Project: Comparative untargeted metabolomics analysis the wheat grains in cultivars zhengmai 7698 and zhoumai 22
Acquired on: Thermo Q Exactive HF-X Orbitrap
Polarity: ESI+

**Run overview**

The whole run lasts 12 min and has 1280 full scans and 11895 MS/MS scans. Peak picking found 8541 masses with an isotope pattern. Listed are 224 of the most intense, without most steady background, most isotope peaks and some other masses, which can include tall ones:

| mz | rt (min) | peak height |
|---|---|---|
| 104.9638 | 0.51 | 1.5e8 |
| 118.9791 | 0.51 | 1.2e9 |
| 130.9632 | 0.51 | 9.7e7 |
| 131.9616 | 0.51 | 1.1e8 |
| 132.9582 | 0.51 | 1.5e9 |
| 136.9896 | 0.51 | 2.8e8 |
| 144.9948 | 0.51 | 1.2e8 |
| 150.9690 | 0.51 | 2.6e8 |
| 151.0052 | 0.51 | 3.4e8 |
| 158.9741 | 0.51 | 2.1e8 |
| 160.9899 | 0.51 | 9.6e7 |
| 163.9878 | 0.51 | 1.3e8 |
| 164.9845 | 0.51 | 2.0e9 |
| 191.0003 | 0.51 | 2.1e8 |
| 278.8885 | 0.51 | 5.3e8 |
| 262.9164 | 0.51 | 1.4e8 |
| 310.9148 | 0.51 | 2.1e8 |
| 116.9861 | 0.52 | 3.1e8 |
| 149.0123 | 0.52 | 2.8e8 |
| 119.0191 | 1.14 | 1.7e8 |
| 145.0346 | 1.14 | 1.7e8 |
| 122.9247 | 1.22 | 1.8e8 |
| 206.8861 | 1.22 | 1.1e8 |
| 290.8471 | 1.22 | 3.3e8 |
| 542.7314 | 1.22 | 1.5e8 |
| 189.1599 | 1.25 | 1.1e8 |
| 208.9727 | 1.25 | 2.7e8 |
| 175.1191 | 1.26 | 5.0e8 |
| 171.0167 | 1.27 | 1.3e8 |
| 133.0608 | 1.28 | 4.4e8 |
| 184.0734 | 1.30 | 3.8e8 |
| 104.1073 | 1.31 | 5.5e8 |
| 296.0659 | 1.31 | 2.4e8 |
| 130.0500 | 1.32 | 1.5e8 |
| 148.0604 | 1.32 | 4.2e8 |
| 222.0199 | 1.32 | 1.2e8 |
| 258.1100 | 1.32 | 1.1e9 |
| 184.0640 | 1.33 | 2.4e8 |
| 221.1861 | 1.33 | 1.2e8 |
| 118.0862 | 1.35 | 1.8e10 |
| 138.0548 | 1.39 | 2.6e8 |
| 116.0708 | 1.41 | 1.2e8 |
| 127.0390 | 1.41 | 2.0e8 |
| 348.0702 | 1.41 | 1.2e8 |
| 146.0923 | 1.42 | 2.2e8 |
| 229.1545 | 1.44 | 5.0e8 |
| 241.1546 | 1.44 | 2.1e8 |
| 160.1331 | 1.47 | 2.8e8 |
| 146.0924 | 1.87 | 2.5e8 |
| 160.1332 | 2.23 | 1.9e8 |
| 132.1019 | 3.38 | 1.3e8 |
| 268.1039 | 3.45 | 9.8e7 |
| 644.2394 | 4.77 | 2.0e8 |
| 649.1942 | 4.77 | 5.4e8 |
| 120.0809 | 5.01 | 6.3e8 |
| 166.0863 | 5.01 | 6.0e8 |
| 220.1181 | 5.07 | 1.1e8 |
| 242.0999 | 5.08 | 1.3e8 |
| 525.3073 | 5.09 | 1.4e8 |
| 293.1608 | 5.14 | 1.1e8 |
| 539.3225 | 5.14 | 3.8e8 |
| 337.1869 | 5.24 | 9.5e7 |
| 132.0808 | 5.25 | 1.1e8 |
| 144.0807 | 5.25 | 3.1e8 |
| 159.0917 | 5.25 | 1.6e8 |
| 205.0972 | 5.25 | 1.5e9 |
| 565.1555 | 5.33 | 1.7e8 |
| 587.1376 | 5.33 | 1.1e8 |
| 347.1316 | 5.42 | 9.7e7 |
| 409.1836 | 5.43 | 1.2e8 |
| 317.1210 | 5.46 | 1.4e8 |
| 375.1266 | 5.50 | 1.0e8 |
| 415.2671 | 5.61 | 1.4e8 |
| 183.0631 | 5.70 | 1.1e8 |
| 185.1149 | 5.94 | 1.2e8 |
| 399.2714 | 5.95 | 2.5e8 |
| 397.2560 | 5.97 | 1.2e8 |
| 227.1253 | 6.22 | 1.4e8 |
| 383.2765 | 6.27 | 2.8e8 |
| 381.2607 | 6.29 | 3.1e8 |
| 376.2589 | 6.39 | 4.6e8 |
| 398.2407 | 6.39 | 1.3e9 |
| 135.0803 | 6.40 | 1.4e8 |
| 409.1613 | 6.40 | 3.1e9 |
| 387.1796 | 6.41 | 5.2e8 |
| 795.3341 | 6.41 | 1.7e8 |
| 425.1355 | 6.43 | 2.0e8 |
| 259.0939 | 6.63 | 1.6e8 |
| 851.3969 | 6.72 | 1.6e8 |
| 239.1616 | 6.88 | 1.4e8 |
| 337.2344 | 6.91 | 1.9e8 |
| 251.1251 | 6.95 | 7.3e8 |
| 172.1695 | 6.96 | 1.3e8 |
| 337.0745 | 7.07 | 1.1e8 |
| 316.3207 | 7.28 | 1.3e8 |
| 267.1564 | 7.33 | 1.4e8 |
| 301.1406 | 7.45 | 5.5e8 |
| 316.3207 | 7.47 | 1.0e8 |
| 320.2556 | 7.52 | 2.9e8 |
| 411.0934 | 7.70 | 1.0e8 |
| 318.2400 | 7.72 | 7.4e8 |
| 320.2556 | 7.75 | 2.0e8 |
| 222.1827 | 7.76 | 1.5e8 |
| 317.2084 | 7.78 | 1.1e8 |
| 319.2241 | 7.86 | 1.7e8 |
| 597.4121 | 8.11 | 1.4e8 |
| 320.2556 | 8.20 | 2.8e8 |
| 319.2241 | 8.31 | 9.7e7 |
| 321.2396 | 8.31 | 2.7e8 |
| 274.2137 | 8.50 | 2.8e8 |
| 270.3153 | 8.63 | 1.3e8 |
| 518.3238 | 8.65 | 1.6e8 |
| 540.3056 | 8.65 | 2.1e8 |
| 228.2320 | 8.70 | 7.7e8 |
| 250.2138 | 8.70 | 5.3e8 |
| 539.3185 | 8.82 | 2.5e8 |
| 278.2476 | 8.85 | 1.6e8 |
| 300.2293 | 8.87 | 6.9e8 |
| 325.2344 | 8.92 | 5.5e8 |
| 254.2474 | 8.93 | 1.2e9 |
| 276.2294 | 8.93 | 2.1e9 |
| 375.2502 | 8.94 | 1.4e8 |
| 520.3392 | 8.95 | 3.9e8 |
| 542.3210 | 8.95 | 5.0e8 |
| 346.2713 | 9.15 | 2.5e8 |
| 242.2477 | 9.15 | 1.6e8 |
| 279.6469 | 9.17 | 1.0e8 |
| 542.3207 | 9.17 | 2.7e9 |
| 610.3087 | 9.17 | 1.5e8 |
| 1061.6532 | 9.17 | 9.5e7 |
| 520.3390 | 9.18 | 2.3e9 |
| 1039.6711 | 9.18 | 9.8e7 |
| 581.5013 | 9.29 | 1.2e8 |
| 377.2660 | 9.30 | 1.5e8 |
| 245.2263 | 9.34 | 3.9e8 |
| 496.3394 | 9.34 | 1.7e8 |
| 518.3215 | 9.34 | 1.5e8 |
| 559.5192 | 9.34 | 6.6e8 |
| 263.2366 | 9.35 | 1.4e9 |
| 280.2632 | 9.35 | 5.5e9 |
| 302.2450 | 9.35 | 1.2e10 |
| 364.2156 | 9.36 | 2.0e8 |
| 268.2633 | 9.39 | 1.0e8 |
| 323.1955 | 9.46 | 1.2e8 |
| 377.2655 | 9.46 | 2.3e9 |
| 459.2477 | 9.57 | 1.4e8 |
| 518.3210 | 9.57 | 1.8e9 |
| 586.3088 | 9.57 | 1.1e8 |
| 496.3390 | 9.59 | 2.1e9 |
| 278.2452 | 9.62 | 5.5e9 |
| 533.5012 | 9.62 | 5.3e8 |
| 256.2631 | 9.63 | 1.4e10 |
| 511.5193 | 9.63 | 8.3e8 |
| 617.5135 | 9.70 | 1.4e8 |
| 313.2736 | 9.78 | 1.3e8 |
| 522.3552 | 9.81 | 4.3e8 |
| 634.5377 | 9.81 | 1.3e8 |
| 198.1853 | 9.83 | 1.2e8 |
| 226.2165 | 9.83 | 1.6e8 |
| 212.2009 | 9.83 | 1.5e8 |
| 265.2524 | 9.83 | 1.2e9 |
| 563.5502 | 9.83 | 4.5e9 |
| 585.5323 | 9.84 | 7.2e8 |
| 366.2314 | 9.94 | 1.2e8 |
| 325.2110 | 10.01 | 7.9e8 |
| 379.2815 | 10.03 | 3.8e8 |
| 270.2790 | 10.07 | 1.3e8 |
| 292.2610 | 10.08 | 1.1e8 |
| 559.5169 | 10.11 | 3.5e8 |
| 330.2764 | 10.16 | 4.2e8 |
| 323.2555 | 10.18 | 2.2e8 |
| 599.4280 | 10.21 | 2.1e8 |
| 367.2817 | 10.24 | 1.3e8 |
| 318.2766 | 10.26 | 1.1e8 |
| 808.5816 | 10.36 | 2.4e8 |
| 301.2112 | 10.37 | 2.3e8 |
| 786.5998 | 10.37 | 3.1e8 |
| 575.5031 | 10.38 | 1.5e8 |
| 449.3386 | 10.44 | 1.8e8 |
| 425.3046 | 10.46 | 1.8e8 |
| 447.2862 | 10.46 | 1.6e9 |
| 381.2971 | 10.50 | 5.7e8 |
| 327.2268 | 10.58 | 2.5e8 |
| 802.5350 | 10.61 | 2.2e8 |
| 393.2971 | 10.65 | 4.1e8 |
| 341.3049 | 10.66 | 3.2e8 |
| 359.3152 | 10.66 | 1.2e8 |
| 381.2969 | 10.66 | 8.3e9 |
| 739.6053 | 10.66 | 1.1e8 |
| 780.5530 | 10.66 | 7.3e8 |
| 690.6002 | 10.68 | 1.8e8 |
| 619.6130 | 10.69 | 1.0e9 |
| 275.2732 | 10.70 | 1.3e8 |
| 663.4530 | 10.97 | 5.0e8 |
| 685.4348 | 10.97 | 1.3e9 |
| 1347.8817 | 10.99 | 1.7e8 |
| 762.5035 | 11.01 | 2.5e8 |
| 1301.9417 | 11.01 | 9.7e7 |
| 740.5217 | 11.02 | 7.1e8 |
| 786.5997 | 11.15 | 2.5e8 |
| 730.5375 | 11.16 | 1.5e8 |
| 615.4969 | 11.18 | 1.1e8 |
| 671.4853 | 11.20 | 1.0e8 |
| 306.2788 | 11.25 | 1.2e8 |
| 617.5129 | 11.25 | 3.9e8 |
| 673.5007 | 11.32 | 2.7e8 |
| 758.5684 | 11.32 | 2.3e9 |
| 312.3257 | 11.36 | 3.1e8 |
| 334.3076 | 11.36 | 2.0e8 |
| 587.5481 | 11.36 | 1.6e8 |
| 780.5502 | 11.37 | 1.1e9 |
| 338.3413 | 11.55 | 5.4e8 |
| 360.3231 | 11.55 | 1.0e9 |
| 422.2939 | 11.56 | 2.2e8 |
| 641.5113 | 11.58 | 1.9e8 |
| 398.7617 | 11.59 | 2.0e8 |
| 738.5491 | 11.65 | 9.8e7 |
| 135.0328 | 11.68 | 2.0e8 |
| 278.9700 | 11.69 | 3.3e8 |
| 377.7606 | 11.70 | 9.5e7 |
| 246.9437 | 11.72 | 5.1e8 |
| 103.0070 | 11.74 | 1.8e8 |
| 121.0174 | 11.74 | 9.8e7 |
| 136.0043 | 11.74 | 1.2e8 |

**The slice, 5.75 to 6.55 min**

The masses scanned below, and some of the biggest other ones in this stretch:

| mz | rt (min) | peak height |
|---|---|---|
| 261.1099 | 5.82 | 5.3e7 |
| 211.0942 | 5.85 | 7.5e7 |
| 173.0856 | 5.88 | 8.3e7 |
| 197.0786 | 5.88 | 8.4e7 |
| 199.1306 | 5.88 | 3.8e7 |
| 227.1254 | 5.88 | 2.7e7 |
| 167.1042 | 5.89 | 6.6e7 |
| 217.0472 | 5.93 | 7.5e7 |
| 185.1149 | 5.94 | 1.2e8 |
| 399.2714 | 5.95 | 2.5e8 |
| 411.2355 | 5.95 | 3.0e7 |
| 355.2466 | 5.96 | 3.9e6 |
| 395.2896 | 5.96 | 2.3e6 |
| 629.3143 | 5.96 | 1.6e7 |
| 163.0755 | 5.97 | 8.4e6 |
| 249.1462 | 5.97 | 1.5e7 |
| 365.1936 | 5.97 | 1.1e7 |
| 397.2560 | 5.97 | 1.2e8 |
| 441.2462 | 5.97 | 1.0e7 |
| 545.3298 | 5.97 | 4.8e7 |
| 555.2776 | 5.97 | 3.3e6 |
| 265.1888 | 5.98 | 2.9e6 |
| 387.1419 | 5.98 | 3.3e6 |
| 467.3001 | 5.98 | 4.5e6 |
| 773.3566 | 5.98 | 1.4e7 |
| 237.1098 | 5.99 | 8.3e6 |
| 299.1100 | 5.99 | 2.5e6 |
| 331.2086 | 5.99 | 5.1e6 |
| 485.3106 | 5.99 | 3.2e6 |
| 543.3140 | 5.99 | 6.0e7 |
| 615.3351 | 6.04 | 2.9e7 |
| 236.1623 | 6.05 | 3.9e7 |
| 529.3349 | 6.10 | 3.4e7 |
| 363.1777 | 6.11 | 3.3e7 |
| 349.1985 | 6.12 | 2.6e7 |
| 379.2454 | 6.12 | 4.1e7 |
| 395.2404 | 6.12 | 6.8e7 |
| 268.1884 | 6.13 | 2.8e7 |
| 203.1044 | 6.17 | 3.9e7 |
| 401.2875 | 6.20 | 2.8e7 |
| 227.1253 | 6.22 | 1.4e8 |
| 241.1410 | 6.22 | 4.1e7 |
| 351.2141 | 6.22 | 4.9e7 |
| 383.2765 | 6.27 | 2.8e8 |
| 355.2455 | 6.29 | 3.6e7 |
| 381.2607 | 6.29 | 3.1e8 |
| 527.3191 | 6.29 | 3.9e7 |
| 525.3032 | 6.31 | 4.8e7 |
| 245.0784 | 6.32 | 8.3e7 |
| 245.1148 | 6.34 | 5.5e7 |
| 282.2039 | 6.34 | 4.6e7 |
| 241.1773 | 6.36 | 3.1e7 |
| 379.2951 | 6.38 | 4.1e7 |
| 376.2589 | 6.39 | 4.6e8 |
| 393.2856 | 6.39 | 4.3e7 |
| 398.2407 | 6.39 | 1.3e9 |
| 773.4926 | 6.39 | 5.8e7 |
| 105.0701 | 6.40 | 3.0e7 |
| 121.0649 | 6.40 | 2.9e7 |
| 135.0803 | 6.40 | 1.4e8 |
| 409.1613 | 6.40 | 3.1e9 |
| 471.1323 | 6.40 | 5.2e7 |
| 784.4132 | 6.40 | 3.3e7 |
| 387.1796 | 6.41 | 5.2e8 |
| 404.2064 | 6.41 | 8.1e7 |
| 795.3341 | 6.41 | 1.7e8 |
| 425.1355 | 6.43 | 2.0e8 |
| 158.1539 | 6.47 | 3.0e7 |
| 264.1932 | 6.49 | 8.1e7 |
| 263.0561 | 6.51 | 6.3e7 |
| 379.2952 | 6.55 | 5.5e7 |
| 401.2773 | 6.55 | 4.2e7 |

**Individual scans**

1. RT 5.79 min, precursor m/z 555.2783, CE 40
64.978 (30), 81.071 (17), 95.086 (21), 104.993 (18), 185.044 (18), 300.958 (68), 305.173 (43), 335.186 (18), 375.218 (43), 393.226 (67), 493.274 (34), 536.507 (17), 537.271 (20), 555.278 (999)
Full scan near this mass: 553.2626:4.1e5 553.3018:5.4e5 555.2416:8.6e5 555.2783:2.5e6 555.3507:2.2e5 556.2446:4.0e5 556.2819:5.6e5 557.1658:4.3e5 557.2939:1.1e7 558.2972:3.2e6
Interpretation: Mass differences fit H2O to 537.271, C6H10O5 to 393.226. Low-mass fragments fit 95.086 C7H11+. No confident formula. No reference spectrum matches.

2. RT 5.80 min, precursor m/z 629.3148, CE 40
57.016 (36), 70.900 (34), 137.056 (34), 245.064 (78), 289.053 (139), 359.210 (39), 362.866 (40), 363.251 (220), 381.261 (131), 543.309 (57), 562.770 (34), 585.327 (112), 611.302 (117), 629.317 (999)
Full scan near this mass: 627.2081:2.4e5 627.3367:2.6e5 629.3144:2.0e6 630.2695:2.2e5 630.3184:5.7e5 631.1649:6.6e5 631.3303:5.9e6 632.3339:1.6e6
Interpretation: Mass differences fit CO2 to 585.327. Peaks explained: 363.251 C20H36NaO4+, 289.053 C9H14NaO9+. Likely formula C29H50O13 ([M+Na]+, ion C29H50NaO13+).

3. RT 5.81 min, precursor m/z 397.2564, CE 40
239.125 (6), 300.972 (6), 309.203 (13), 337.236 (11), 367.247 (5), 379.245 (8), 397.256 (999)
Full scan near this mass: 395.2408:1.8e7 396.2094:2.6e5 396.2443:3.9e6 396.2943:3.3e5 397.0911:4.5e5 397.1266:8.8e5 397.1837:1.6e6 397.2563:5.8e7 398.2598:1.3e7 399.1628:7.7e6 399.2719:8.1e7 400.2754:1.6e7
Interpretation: Mass differences fit CH2O to 367.247, C2H4O2 to 337.236. Peaks explained: 379.245 C20H36NaO5+, 367.247 C19H36NaO5+, 337.236 C18H34NaO4+, 309.203 C16H30NaO4+, 239.125 C11H20NaO4+. Likely formula C20H38O6 ([M+Na]+, ion C20H38NaO6+).

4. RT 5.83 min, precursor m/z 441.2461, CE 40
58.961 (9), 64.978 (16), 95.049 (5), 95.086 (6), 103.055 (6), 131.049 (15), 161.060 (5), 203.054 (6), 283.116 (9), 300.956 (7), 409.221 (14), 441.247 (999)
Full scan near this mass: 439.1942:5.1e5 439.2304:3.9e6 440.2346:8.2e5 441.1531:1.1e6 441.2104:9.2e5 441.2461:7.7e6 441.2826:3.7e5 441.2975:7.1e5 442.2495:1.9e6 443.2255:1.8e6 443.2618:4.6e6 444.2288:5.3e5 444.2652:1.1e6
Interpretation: Mass differences fit CH4O to 409.221. Tentative composition C21H38NaO8+. This ion alone may not settle the call.

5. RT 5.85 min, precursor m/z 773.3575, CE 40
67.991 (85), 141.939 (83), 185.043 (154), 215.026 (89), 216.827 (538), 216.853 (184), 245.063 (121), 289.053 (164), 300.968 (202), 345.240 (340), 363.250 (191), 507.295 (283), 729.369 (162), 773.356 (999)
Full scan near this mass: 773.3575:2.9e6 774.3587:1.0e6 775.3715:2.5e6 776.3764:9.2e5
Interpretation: Mass differences fit CO2 to 729.369. Tentative composition C35H58NaO17+. A better scan would help confirm this.

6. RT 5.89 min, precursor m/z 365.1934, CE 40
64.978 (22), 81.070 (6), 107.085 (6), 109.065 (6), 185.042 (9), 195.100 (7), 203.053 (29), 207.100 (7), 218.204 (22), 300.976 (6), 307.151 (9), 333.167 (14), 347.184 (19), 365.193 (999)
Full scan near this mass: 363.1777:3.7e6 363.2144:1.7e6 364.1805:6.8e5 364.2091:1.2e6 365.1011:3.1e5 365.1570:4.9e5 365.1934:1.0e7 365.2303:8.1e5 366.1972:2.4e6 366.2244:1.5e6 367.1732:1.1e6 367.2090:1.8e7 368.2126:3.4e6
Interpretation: Mass differences fit H2O to 347.184, CH4O to 333.167. Assigned ions: 347.184 C18H28NaO5+, 333.167 C17H26NaO5+, 307.151 C15H24NaO5+, 203.053 C6H12NaO6+, 195.100 C9H16NaO3+, 185.042 C6H10NaO5+. Likely formula C18H30O6 ([M+Na]+, ion C18H30NaO6+).

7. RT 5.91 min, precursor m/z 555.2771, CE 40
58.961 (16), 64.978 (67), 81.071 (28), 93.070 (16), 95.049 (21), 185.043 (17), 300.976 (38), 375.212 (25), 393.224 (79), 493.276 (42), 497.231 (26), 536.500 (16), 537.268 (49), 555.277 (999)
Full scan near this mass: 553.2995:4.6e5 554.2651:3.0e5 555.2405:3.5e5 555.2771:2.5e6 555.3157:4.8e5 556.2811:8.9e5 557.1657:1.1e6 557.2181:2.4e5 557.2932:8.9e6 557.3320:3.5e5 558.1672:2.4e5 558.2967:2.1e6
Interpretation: Mass differences fit H2O to 537.268, C6H10O5 to 393.224. Assigned ions: 537.268 C26H42NaO10+, 493.276 C25H42NaO8+, 185.043 C6H10NaO5+, 95.049 C6H7O+, 93.070 C7H9+, 81.071 C6H9+. Tentative composition C26H44NaO11+.

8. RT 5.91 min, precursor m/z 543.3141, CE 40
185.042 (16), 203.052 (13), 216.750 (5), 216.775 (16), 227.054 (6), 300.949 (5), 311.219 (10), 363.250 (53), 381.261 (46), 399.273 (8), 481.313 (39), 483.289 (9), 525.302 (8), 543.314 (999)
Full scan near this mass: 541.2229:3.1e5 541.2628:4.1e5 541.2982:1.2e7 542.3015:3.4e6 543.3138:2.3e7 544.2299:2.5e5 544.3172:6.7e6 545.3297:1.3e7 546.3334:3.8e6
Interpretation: Assigned ions: 481.313 C25H46NaO7+, 381.261 C20H38NaO5+, 363.250 C20H36NaO4+, 185.042 C6H10NaO5+. Likely formula C26H48O10 ([M+Na]+, ion C26H48NaO10+).

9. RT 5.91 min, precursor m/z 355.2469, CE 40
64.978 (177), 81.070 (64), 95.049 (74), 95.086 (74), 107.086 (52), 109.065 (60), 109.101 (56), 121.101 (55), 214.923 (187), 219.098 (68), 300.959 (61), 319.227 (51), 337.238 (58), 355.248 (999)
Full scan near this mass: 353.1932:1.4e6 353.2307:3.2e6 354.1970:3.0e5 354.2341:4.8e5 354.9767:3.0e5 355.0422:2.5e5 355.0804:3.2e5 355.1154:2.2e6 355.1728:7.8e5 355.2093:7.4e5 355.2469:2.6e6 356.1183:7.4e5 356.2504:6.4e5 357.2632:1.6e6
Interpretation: Mass differences fit H2O to 337.238. Fragment formulas: 95.086 C7H11+, 95.049 C6H7O+. Tentative composition C20H35O5+. The spectrum may be mixed.

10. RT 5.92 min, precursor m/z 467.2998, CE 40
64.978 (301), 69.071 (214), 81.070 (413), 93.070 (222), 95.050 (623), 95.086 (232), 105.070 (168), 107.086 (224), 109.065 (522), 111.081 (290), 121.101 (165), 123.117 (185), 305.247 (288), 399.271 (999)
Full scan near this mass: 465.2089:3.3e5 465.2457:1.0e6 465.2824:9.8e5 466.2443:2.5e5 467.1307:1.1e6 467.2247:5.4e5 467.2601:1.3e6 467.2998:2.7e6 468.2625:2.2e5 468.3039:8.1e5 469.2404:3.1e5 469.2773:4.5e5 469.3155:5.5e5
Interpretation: Tentative composition C26H43O7+. This ion alone may not settle the call. The spectrum may be mixed.

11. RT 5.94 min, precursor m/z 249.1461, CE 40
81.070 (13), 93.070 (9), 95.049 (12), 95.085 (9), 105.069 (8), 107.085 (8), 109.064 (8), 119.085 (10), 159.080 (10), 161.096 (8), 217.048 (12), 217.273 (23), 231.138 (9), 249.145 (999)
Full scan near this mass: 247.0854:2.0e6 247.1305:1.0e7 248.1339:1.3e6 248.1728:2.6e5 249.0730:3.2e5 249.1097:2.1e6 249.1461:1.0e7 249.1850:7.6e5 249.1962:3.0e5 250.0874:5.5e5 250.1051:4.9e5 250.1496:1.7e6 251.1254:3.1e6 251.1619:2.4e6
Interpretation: Low-mass fragments fit 119.085 C9H11+, 95.085 C7H11+, 95.049 C6H7O+, 93.070 C7H9+, 81.070 C6H9+. No confident formula. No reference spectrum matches.

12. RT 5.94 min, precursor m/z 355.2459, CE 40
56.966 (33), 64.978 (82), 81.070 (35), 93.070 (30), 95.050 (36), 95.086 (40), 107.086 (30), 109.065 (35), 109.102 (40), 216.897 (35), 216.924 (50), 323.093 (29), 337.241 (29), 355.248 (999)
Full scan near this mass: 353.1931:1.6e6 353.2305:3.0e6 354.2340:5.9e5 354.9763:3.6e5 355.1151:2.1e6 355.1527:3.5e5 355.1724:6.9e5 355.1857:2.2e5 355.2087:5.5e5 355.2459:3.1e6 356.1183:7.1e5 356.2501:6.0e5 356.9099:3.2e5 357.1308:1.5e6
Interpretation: Tentative composition C20H35O5+. This ion alone may not settle the call. The spectrum may be mixed.

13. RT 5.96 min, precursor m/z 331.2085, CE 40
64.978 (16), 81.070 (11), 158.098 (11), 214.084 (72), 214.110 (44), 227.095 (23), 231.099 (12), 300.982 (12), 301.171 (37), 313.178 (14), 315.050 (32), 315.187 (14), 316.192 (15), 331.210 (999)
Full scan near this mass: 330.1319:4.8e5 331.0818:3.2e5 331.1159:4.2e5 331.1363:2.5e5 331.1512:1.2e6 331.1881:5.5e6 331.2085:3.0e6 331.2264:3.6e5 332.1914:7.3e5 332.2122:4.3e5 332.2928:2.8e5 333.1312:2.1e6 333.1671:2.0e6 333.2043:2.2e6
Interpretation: Low-mass fragments fit 81.070 C6H9+. No confident formula. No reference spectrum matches. The spectrum may be mixed.

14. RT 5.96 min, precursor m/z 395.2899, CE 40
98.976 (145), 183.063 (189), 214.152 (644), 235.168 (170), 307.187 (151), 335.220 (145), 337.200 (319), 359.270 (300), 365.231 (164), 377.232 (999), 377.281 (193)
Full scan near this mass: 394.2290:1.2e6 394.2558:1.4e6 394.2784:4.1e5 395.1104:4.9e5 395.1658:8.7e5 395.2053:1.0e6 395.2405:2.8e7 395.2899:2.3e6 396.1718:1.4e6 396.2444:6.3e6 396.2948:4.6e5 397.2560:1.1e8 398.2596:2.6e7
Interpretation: Mass differences fit 2 H2O to 359.270. Ion formula C22H39N2O4+; adduct and structure open. A better scan would help confirm this. The spectrum may be mixed.

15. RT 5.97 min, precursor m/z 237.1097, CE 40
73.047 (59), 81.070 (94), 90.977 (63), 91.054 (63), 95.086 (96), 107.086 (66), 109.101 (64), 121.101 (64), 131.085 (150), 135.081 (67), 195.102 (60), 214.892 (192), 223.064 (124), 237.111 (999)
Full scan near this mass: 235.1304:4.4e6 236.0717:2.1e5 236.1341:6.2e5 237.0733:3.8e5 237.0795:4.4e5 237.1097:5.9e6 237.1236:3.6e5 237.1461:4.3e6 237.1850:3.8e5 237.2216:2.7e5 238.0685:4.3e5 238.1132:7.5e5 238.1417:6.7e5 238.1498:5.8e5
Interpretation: Likely formula C11H18O4 ([M+Na]+, ion C11H18NaO4+). A better scan would help confirm this. The spectrum may be mixed.

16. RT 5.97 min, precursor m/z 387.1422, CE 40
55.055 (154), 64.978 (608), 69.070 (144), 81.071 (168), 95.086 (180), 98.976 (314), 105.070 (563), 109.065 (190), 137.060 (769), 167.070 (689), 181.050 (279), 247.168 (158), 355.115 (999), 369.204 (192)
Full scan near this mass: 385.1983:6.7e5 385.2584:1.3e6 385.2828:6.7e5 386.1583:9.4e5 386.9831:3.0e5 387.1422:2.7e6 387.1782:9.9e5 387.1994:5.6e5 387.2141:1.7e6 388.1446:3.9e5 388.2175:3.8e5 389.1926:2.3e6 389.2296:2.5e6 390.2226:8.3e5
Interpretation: Tentative composition C21H23O7+. Possibly formed in the source. The spectrum may be mixed.

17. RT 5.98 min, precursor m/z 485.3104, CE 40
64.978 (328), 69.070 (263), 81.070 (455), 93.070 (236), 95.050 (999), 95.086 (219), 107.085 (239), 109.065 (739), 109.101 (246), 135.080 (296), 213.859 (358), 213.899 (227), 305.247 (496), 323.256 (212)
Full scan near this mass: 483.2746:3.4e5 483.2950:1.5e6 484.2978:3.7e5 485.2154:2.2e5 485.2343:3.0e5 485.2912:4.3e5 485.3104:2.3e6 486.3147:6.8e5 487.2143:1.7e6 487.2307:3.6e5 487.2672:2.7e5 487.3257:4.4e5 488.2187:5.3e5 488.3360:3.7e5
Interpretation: Fragments: 305.247 C20H33O2+, 109.065 C7H9O+, 95.050 C6H7O+. Ion formula C26H45O8+; adduct and structure open.

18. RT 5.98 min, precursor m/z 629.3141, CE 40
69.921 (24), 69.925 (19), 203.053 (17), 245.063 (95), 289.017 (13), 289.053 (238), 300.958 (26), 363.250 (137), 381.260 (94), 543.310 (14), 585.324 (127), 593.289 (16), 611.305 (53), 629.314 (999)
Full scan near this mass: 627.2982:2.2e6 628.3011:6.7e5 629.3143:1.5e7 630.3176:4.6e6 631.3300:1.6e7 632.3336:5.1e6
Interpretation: Mass differences fit H2O to 611.305, CO2 to 585.324. Assigned ions: 585.324 C28H50NaO11+, 363.250 C20H36NaO4+, 289.053 C9H14NaO9+, 245.063 C8H14NaO7+. Likely formula C29H50O13 ([M+Na]+, ion C29H50NaO13+).

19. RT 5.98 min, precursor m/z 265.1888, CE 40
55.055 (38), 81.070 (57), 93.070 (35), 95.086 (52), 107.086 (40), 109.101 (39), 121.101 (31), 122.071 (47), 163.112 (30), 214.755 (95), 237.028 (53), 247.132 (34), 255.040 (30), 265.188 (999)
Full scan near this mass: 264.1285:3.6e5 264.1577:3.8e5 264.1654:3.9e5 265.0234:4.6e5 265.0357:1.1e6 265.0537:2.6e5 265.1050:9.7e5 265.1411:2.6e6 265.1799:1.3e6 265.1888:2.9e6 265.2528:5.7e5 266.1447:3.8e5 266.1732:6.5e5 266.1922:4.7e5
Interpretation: Low-mass fragments fit 109.101 C8H13+, 95.086 C7H11+, 81.070 C6H9+, 55.055 C4H7+. No confident formula. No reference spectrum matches. The spectrum may be mixed.

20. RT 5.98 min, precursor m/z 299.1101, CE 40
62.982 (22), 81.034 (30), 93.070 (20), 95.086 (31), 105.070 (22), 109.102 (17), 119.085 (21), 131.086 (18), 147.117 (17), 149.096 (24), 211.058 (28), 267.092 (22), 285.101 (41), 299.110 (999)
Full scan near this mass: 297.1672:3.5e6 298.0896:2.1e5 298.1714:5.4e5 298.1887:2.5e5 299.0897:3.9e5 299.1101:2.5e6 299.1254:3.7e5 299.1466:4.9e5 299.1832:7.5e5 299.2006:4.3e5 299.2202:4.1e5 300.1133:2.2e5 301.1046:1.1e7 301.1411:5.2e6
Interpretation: Tentative composition C12H20NaO7+. This spectrum alone may not be enough to confirm it. The spectrum may be mixed.
Possible structures for C12H20O7 [M+Na]+ (probability): Triethyl citrate, CCOC(=O)CC(O)(CC(=O)OCC)C(=O)OCC 0.53 | other 0.47

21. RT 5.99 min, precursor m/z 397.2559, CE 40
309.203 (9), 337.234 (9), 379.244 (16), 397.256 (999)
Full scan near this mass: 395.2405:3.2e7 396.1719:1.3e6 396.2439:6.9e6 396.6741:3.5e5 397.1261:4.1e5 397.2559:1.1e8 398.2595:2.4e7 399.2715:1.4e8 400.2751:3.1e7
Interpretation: Assigned product ions: 337.234 C18H34NaO4+, 309.203 C16H30NaO4+. Likely formula C20H38O6 ([M+Na]+, ion C20H38NaO6+).

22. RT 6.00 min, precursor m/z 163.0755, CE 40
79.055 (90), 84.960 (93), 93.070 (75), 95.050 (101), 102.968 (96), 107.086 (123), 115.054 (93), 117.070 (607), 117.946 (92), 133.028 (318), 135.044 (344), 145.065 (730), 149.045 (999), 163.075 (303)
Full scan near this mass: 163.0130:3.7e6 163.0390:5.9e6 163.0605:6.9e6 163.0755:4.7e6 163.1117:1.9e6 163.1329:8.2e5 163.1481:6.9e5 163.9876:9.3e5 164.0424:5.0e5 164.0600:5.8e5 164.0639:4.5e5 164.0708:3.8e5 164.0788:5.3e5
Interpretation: Mass differences fit H2O to 145.065, C2H4 to 135.044, CH2O2 to 117.070. Fragments: 145.065 C10H9O+, 135.044 C8H7O2+, 133.028 C8H5O2+, 117.070 C9H9+, 107.086 C8H11+, 95.050 C6H7O+. Likely formula C10H10O2 ([M+H]+, ion C10H11O2+). The spectrum may be mixed.

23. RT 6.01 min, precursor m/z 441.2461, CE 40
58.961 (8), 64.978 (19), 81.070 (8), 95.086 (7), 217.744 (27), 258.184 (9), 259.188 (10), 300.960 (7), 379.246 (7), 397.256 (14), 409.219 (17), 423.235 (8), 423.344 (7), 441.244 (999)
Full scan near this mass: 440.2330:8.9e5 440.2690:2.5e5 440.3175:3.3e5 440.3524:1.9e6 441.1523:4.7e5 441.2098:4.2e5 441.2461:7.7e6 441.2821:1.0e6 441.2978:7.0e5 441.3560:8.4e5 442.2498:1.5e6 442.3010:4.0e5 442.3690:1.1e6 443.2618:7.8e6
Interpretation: Mass differences fit H2O to 423.235. Low-mass fragments fit 95.086 C7H11+, 81.070 C6H9+. No confident formula. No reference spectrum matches.

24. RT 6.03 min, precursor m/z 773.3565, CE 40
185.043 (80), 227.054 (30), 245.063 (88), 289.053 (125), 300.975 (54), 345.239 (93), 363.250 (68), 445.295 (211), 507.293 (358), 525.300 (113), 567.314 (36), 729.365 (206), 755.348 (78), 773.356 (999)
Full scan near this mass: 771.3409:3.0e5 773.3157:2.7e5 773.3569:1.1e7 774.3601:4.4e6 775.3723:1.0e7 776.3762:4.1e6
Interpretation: Mass differences fit H2O to 755.348. Assigned product ions: 507.293 C26H44NaO8+, 345.239 C20H34NaO3+, 289.053 C9H14NaO9+. Likely formula C35H58O17 ([M+Na]+, ion C35H58NaO17+).

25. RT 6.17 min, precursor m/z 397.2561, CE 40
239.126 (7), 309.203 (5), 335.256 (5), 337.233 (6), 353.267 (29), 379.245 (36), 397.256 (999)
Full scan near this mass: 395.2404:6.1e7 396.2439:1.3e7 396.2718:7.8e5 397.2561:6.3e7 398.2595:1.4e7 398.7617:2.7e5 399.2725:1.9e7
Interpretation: Likely formula C20H38O6 ([M+Na]+, ion C20H38NaO6+).

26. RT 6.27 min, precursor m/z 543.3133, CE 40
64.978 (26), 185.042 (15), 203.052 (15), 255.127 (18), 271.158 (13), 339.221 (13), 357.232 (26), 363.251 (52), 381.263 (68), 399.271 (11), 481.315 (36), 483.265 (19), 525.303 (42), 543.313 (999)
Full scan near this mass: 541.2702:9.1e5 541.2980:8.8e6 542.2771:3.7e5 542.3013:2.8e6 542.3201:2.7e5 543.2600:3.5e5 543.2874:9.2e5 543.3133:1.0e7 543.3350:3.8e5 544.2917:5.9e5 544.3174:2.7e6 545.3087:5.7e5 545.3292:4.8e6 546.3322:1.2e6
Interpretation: Mass differences fit H2O to 525.303, C6H10O5 to 381.263, C6H12O6 to 363.251. Likely formula C26H48O10 ([M+Na]+, ion C26H48NaO10+). A better scan would help confirm this.

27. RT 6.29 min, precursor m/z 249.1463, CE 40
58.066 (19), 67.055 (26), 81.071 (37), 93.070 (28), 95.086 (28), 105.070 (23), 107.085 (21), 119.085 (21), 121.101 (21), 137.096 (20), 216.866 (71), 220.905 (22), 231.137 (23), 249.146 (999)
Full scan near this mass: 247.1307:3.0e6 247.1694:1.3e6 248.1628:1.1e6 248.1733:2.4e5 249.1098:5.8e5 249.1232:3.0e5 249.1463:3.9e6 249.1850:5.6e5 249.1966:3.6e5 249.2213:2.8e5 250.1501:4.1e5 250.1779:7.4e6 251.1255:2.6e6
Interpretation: Mass differences fit H2O to 231.137. Low-mass fragments fit 107.085 C8H11+, 95.086 C7H11+, 93.070 C7H9+, 81.071 C6H9+, 67.055 C5H7+. No confident formula. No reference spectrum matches.

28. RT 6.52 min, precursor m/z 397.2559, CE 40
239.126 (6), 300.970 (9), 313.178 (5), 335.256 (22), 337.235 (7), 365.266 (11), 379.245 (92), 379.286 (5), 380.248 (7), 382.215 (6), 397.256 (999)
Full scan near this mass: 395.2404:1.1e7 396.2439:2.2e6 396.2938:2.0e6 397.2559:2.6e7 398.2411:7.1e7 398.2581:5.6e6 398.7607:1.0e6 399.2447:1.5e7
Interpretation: Assigned product ions: 379.245 C20H36NaO5+, 337.235 C18H34NaO4+, 335.256 C19H36NaO3+, 239.126 C11H20NaO4+. Likely formula C20H38O6 ([M+Na]+, ion C20H38NaO6+).

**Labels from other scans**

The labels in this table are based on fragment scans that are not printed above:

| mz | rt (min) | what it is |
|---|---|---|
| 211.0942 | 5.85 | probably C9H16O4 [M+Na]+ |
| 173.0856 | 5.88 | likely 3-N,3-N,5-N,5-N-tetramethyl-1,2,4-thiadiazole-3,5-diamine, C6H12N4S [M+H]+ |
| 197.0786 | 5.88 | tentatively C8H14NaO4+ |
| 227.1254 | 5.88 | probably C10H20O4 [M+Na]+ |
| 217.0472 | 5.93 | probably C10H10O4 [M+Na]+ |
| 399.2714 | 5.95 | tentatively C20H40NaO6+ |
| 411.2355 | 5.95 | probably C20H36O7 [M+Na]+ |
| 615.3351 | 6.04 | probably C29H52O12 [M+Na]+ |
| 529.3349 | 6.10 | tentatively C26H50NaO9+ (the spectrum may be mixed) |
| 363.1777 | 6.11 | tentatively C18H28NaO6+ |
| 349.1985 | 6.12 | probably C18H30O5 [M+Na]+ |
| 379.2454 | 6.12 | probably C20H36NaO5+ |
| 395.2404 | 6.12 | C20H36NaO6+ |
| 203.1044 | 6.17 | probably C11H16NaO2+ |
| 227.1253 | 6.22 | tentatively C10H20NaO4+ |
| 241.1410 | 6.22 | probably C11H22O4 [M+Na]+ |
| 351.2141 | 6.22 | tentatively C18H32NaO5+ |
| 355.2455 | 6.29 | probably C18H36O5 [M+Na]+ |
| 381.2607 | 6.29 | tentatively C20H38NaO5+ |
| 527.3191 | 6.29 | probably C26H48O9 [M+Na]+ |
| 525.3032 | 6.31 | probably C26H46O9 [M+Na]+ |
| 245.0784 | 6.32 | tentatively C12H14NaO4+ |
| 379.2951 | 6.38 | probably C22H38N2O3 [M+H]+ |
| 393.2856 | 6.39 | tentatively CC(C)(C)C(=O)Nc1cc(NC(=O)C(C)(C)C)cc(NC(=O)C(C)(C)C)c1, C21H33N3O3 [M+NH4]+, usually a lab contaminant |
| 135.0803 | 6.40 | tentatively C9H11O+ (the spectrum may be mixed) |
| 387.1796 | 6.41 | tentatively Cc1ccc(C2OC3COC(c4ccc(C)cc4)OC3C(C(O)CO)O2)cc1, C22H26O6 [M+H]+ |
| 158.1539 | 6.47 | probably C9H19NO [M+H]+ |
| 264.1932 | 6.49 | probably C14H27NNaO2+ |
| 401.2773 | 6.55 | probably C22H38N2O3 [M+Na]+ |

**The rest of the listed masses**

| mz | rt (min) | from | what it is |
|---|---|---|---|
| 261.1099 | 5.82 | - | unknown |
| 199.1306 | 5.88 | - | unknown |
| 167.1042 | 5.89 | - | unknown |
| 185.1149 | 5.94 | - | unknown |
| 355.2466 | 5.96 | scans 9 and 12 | tentatively C20H35O5+ (the spectrum may be mixed) |
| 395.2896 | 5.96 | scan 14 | probably C22H39N2O4+ (the spectrum may be mixed) |
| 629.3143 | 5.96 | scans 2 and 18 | probably C29H50O13 [M+Na]+ |
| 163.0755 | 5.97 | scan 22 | probably C10H10O2 [M+H]+ (the spectrum may be mixed) |
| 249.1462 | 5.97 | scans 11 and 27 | unknown |
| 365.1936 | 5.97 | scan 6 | probably C18H30O6 [M+Na]+ |
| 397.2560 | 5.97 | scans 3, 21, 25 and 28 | probably C20H38O6 [M+Na]+ |
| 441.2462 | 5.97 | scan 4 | tentatively C21H38NaO8+ |
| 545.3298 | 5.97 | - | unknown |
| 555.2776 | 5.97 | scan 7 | tentatively C26H44NaO11+ |
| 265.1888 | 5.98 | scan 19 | unknown |
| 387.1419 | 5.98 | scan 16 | tentatively C21H23O7+ (the spectrum may be mixed) |
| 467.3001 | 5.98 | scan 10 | tentatively C26H43O7+ (the spectrum may be mixed) |
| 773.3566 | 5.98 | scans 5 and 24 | probably C35H58O17 [M+Na]+ |
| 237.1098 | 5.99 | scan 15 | probably C11H18O4 [M+Na]+ (the spectrum may be mixed) |
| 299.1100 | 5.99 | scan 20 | tentatively C12H20NaO7+ (the spectrum may be mixed) |
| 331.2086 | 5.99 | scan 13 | unknown |
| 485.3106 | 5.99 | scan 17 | C26H45O8+ |
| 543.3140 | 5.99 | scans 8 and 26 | probably C26H48O10 [M+Na]+ |
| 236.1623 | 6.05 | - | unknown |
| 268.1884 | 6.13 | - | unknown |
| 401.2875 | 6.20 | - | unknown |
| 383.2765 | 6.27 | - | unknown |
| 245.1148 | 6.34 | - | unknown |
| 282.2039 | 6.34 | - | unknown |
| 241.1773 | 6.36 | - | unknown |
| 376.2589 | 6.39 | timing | probably [M+H]+ of the molecule that gives 393.2856 (C21H33N3O3), usually a lab contaminant |
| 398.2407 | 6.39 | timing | probably [M+Na]+ of the molecule that gives 393.2856 (C21H33N3O3), usually a lab contaminant |
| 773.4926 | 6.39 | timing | probably [2M+Na]+ of the molecule that gives 393.2856 (C21H33N3O3), usually a lab contaminant |
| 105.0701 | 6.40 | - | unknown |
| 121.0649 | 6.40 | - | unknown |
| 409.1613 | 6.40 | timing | probably [M+Na]+ of the molecule that gives 387.1796 (C22H26O6) |
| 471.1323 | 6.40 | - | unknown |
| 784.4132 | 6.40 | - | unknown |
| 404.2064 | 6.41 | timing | probably [M+NH4]+ of the molecule that gives 387.1796 (C22H26O6) |
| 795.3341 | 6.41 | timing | probably [2M+Na]+ of the molecule that gives 387.1796 (C22H26O6) |
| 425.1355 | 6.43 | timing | probably [M+K]+ of the molecule that gives 387.1796 (C22H26O6) |
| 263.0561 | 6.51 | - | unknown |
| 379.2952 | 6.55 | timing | probably [M+H]+ of the molecule that gives 401.2773 (C22H38N2O3) |

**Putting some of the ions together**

- At 6.39 min, 4 masses probably come from one molecule, tentatively CC(C)(C)C(=O)Nc1cc(NC(=O)C(C)(C)C)cc(NC(=O)C(C)(C)C)c1 (C21H33N3O3), usually a lab contaminant: 393.2856 [M+NH4]+, 376.2589 [M+H]+, 398.2407 [M+Na]+ and 773.4926 [2M+Na]+.
- At 6.41 min, 5 masses probably come from one molecule, tentatively Cc1ccc(C2OC3COC(c4ccc(C)cc4)OC3C(C(O)CO)O2)cc1 (C22H26O6): 387.1796 [M+H]+, 409.1613 [M+Na]+, 404.2064 [M+NH4]+, 425.1355 [M+K]+ and 795.3341 [2M+Na]+.
- At 6.55 min, 2 masses probably come from one molecule, C22H38N2O3: 401.2773 [M+Na]+ and 379.2952 [M+H]+.